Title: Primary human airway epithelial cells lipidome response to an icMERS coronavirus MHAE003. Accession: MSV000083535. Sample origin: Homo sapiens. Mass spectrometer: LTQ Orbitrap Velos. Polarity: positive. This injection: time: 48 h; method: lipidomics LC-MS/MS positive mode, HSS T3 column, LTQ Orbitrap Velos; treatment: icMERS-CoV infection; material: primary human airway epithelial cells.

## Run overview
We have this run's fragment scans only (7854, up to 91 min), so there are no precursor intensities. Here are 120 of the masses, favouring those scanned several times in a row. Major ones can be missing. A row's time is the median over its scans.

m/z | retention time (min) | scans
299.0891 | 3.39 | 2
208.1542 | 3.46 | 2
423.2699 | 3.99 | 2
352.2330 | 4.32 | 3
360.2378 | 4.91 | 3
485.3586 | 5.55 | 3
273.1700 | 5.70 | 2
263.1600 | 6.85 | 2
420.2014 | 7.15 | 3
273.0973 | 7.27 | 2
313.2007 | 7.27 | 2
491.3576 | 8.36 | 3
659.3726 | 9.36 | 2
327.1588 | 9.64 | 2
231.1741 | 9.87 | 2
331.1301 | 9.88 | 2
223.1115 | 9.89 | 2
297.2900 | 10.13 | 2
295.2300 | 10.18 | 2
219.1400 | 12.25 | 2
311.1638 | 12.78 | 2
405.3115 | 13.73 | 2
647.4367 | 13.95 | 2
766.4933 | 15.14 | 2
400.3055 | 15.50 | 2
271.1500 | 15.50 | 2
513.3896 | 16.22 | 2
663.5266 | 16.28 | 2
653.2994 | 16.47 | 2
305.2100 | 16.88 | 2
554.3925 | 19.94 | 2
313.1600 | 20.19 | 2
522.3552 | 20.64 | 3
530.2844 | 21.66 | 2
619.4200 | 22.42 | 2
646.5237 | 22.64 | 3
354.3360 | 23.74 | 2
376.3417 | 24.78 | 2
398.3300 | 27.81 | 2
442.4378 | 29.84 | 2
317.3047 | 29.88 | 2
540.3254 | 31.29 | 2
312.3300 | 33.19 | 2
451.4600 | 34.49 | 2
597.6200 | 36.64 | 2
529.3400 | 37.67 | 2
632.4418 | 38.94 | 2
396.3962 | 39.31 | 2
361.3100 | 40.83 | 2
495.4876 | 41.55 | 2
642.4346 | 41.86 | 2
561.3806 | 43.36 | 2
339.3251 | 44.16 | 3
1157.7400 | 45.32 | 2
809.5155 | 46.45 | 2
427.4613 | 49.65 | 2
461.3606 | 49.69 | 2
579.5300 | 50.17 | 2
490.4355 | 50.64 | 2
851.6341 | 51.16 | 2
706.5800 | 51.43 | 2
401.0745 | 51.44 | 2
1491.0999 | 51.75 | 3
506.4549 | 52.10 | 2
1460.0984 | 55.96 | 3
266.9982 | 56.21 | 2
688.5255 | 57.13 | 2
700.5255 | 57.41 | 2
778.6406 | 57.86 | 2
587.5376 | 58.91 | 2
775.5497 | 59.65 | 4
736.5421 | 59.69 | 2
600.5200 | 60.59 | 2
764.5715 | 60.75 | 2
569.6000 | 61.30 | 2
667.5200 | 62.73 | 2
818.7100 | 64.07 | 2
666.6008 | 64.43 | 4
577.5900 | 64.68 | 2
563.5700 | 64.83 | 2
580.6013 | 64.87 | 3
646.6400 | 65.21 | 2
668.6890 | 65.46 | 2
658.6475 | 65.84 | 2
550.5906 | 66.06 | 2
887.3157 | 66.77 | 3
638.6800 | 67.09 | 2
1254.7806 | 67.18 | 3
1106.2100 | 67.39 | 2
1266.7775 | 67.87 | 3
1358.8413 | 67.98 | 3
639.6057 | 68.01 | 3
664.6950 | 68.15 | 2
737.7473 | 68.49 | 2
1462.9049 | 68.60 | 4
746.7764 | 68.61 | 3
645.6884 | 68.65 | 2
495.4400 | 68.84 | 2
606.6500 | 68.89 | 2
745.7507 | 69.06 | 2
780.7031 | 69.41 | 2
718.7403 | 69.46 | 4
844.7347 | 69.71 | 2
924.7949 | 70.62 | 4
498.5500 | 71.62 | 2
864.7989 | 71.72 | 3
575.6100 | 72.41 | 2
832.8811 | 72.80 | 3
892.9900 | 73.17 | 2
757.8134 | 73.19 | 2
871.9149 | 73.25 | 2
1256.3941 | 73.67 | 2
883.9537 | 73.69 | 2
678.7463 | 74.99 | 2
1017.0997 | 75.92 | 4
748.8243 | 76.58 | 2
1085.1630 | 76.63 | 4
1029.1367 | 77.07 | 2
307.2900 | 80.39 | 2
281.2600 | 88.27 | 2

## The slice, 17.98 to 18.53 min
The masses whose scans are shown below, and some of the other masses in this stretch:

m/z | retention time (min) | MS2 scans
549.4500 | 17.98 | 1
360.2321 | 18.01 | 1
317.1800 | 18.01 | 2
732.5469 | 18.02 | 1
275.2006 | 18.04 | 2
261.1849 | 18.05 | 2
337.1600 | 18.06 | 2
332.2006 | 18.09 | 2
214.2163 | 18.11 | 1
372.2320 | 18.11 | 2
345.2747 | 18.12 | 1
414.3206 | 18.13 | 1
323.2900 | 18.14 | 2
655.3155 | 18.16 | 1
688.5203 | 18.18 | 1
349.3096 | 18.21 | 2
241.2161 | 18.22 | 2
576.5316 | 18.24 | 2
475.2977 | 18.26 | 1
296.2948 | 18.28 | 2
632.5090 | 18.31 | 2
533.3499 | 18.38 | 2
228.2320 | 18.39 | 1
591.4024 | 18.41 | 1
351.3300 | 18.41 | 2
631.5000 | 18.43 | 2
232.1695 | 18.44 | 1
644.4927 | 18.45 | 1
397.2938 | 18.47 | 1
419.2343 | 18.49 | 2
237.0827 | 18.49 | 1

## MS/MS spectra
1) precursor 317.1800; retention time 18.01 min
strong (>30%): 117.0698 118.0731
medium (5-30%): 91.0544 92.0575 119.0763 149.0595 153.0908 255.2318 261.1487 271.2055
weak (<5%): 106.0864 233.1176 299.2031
Fragments with one fitting formula: 117.0698 C9H9+, 91.0544 C7H7+. No confident formula. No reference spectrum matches.

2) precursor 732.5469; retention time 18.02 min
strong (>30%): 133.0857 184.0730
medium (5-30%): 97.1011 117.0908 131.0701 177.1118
Fragments with one fitting formula: 97.1011 C7H13+. Formula candidates: C40H79NO8P+ 0.26. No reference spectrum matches.

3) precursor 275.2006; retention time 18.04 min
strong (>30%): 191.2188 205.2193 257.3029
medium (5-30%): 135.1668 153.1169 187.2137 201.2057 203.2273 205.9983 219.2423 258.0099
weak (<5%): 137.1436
Composition C18H27O2+; not identified further. A better scan would help confirm this. Some main peaks are unassigned, so the spectrum may be mixed.

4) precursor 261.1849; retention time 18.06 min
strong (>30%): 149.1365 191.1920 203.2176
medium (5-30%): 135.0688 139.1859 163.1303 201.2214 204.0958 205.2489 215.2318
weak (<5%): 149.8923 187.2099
Composition C17H25O2+; not identified further. A better scan would help confirm this. Some main peaks are unassigned, so the spectrum may be mixed.

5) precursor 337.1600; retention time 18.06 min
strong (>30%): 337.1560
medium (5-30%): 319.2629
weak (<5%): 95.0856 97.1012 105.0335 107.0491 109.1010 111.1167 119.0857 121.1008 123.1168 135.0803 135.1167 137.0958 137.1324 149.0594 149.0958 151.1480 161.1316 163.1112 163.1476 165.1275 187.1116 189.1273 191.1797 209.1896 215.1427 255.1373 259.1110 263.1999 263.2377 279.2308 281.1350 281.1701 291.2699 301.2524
Fragments with one fitting formula: 165.1275 C11H17O+, 163.1476 C12H19+, 161.1316 C12H17+, 151.1480 C11H19+, 137.1324 C10H17+, 135.1167 C10H15+, 123.1168 C9H15+, 121.1008 C9H13+, 119.0857 C9H11+, 111.1167 C8H15+, 109.1010 C8H13+, 97.1012 C7H13+, 95.0856 C7H11+. No confident formula. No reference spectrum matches.

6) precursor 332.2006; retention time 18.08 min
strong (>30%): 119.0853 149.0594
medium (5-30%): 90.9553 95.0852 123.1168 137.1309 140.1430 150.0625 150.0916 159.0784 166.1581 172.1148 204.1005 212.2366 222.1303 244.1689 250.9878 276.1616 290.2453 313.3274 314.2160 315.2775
Fragments with one fitting formula: 166.1581 C11H20N+, 150.0916 C9H12NO+, 140.1430 C9H18N+, 123.1168 C9H15+, 119.0853 C9H11+, 95.0852 C7H11+. No confident formula. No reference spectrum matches.

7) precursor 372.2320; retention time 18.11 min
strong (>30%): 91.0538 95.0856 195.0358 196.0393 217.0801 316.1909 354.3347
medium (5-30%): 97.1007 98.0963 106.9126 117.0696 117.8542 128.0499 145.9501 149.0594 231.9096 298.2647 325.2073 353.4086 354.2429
Fragments with one fitting formula: 128.0499 C9H6N+, 117.0696 C9H9+, 98.0963 C6H12N+, 97.1007 C7H13+, 95.0856 C7H11+, 91.0538 C7H7+. Possible markers: 91.0538 (benzyl or tropylium). No confident formula. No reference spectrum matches.

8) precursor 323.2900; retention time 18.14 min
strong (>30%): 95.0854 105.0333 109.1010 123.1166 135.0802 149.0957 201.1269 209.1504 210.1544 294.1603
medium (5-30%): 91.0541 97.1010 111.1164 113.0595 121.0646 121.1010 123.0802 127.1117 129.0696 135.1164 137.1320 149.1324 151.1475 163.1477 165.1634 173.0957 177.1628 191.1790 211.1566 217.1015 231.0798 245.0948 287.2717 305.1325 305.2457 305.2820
Fragments with one fitting formula: 123.1166 C9H15+, 121.1010 C9H13+, 111.1164 C8H15+, 109.1010 C8H13+, 97.1010 C7H13+, 95.0854 C7H11+, 91.0541 C7H7+. Possible markers: 91.0541 (benzyl or tropylium). No confident formula. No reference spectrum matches.

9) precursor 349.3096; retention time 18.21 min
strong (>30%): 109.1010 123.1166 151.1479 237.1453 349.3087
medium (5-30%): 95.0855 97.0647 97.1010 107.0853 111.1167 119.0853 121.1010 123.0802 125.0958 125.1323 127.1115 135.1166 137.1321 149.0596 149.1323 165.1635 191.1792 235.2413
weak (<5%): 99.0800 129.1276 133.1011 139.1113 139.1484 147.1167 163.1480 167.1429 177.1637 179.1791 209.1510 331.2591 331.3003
Composition C23H41O2+; not identified further.
Assigned peaks:
  95.0855 C7H11+
  97.0647 C6H9O+
  97.1010 C7H13+
  99.0800 C6H11O+
  107.0853 C8H11+
  109.1010 C8H13+
  111.1167 C8H15+
  119.0853 C9H11+
  121.1010 C9H13+
  123.0802 C8H11O+
  123.1166 C9H15+
  125.0958 C8H13O+
  125.1323 C9H17+
  127.1115 C8H15O+
  129.1276 C8H17O+
  133.1011 C10H13+
  135.1166 C10H15+
  137.1321 C10H17+
  139.1113 C9H15O+
  139.1484 C10H19+
  147.1167 C11H15+
  149.1323 C11H17+
  151.1479 C11H19+ (loss of C12H22O2)
  163.1480 C12H19+ (loss of C11H22O2)
  165.1635 C12H21+ (loss of C11H20O2)
  167.1429 C11H19O+ (loss of C12H22O)
  177.1637 C13H21+ (loss of C10H20O2)
  179.1791 C13H23+ (loss of C10H18O2)
  191.1792 C14H23+ (loss of C9H18O2)
  235.2413 C17H31+ (loss of C6H10O2)
  331.3003 C23H39O+ (loss of H2O)
  349.3087 precursor

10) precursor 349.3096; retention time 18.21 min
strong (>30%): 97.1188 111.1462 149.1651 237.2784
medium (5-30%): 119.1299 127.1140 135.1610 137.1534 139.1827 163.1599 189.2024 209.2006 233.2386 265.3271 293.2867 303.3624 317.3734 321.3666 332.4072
Composition C23H41O2+; not identified further. A better scan would help confirm this. Some main peaks are unassigned, so the spectrum may be mixed.

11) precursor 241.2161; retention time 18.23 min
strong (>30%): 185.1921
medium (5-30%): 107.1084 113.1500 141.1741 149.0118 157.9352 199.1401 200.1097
Composition C15H29O2+; not identified further. A better scan would help confirm this. Some main peaks are unassigned, so the spectrum may be mixed.

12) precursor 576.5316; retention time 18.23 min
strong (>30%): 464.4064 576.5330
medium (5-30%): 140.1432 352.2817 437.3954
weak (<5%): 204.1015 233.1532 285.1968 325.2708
Formula candidates: C37H70NO3+ 0.68. The first would be C37H69NO3 as [M+H]+. Under C37H70NO3+: assigned product ions: 464.4064 C29H54NO3+, 437.3954 C28H53O3+, 233.1532 C15H21O2+, 140.1432 C9H18N+. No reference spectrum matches.

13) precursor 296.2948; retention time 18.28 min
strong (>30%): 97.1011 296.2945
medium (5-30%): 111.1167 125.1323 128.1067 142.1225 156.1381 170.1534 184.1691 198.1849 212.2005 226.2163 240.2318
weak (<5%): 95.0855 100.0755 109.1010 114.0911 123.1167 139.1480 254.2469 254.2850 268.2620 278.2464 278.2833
C19H38NO+; most likely C19H37NO as [M+H]+. No structure assigned.
Assigned peaks:
  95.0855 C7H11+
  97.1011 C7H13+ (loss of C12H25NO)
  100.0755 C5H10NO+ (loss of C14H28)
  109.1010 C8H13+ (loss of C11H25NO)
  111.1167 C8H15+ (loss of C11H23NO)
  114.0911 C6H12NO+ (loss of C13H26)
  123.1167 C9H15+ (loss of C10H23NO)
  125.1323 C9H17+ (loss of C10H21NO)
  128.1067 C7H14NO+ (loss of C12H24)
  139.1480 C10H19+ (loss of C9H19NO)
  142.1225 C8H16NO+ (loss of C11H22)
  156.1381 C9H18NO+ (loss of C10H20)
  170.1534 C10H20NO+ (loss of C9H18)
  184.1691 C11H22NO+ (loss of C8H16)
  198.1849 C12H24NO+ (loss of C7H14)
  212.2005 C13H26NO+ (loss of C6H12)
  226.2163 C14H28NO+ (loss of C5H10)
  240.2318 C15H30NO+ (loss of C4H8)
  254.2469 C16H32NO+ (loss of C3H6)
  254.2850 C17H36N+ (loss of C2H2O)
  268.2620 C17H34NO+ (loss of C2H4)
  278.2833 C19H36N+ (loss of H2O)
  296.2945 precursor

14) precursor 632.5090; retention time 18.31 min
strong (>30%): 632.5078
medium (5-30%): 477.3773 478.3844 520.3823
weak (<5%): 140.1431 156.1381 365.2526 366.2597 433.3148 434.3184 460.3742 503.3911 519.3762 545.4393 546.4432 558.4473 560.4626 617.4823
Fragments with one fitting formula: 140.1431 C9H18N+. Formula candidates: C35H70NO8+ 0.40. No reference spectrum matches.

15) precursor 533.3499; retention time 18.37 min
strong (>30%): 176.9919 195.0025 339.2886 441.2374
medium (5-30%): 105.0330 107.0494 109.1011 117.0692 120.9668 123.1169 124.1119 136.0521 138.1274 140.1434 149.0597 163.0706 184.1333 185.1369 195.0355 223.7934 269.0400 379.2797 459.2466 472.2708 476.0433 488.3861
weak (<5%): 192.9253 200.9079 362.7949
Fragments with one fitting formula: 140.1434 C9H18N+, 138.1274 C9H16N+, 124.1119 C8H14N+, 123.1169 C9H15+, 117.0692 C9H9+, 109.1011 C8H13+, 107.0494 C7H7O+. No confident formula. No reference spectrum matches.

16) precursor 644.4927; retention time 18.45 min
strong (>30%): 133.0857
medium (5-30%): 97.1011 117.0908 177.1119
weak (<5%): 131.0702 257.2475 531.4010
Tentatively CCCCCCCCCCCCOCCOCCOCCOCCOCCOCCOCCOCCOCCOCCO or a related isomer (C32H66O11, [M+NH4]+).
Assigned peaks:
  97.1011 C7H13+
  117.0908 C6H13O2+
  131.0702 C6H11O3+
  133.0857 C6H13O3+
  177.1119 C8H17O4+
  257.2475 C16H33O2+

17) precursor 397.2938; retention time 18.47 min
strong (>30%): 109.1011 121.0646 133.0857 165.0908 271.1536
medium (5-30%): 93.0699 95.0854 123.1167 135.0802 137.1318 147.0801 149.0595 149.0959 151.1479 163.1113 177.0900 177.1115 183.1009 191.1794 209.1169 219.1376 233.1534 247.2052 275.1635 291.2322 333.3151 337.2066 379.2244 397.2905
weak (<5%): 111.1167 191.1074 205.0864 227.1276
Tentatively nonoxynol 4, CCCCCCCCCc1ccc(OCCOCCOCCOCCO)cc1 or a related isomer (C23H40O5, [M+H]+).
Assigned peaks:
  93.0699 C7H9+
  95.0854 C7H11+
  109.1011 C8H13+
  111.1167 C8H15+
  121.0646 C8H9O+
  123.1167 C9H15+
  135.0802 C9H11O+
  137.1318 C10H17+
  147.0801 C10H11O+
  149.0595 C9H9O2+
  149.0959 C10H13O+
  151.1479 C11H19+
  163.1113 C11H15O+
  165.0908 C10H13O2+
  177.0900 C11H13O2+
  183.1009 C10H15O3+
  191.1074 C12H15O2+
  191.1794 C14H23+
  205.0864 C12H13O3+
  209.1169 C12H17O3+ (loss of C11H24O2)
  227.1276 C12H19O4+ (loss of C11H22O)
  247.2052 C17H27O+ (loss of C6H14O4)
  271.1536 C14H23O5+ (loss of C9H18)
  291.2322 C19H31O2+ (loss of C4H10O3)
  397.2905 precursor
Ranked candidates for C23H40O5 [M+H]+:
  nonoxynol 4, CCCCCCCCCc1ccc(OCCOCCOCCOCCO)cc1: 0.09
  CCCCCCC(C)(C)c1ccc(OCCOCCOCCOCCO)cc1: 0.06
  not listed: 0.85

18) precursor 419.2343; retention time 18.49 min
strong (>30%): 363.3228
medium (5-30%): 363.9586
Best ion formula, uncertain: C24H36O4P+. A better scan would help confirm this. Some main peaks are unassigned, so the spectrum may be mixed.

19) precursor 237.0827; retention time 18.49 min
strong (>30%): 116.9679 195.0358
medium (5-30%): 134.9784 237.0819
Likely inorganic or metal-containing ion.

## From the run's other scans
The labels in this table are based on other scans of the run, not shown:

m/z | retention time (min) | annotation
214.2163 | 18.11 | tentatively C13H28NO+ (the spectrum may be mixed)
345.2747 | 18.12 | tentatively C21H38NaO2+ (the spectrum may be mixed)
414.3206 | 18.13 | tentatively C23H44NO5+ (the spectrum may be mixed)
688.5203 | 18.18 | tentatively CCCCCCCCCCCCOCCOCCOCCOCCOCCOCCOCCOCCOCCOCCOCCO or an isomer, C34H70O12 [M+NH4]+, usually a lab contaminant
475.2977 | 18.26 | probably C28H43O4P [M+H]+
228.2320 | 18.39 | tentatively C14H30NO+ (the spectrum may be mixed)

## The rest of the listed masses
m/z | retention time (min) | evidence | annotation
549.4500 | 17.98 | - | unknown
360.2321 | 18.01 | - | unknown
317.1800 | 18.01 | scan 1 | unknown
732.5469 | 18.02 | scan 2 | unknown
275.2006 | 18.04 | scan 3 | probably C18H27O2+ (the spectrum may be mixed)
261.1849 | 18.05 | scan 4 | probably C17H25O2+ (the spectrum may be mixed)
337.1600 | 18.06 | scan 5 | unknown
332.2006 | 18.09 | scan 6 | unknown
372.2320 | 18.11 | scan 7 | unknown
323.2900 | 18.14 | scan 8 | unknown
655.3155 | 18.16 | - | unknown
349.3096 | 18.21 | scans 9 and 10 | C23H41O2+
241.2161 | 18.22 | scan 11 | probably C15H29O2+ (the spectrum may be mixed)
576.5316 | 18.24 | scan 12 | unknown
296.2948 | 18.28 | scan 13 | probably C19H37NO [M+H]+
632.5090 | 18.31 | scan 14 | unknown
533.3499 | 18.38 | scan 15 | unknown
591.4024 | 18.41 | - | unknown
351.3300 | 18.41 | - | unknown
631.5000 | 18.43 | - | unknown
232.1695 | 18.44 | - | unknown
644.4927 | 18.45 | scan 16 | tentatively CCCCCCCCCCCCOCCOCCOCCOCCOCCOCCOCCOCCOCCOCCO or an isomer, C32H66O11 [M+NH4]+, usually a lab contaminant
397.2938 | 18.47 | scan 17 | tentatively nonoxynol 4 or an isomer, C23H40O5 [M+H]+, usually a lab contaminant
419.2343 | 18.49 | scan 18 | tentatively C24H36O4P+ (the spectrum may be mixed)
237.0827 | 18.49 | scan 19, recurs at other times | probably an inorganic or metal-containing ion (perhaps background, or a peak's tail)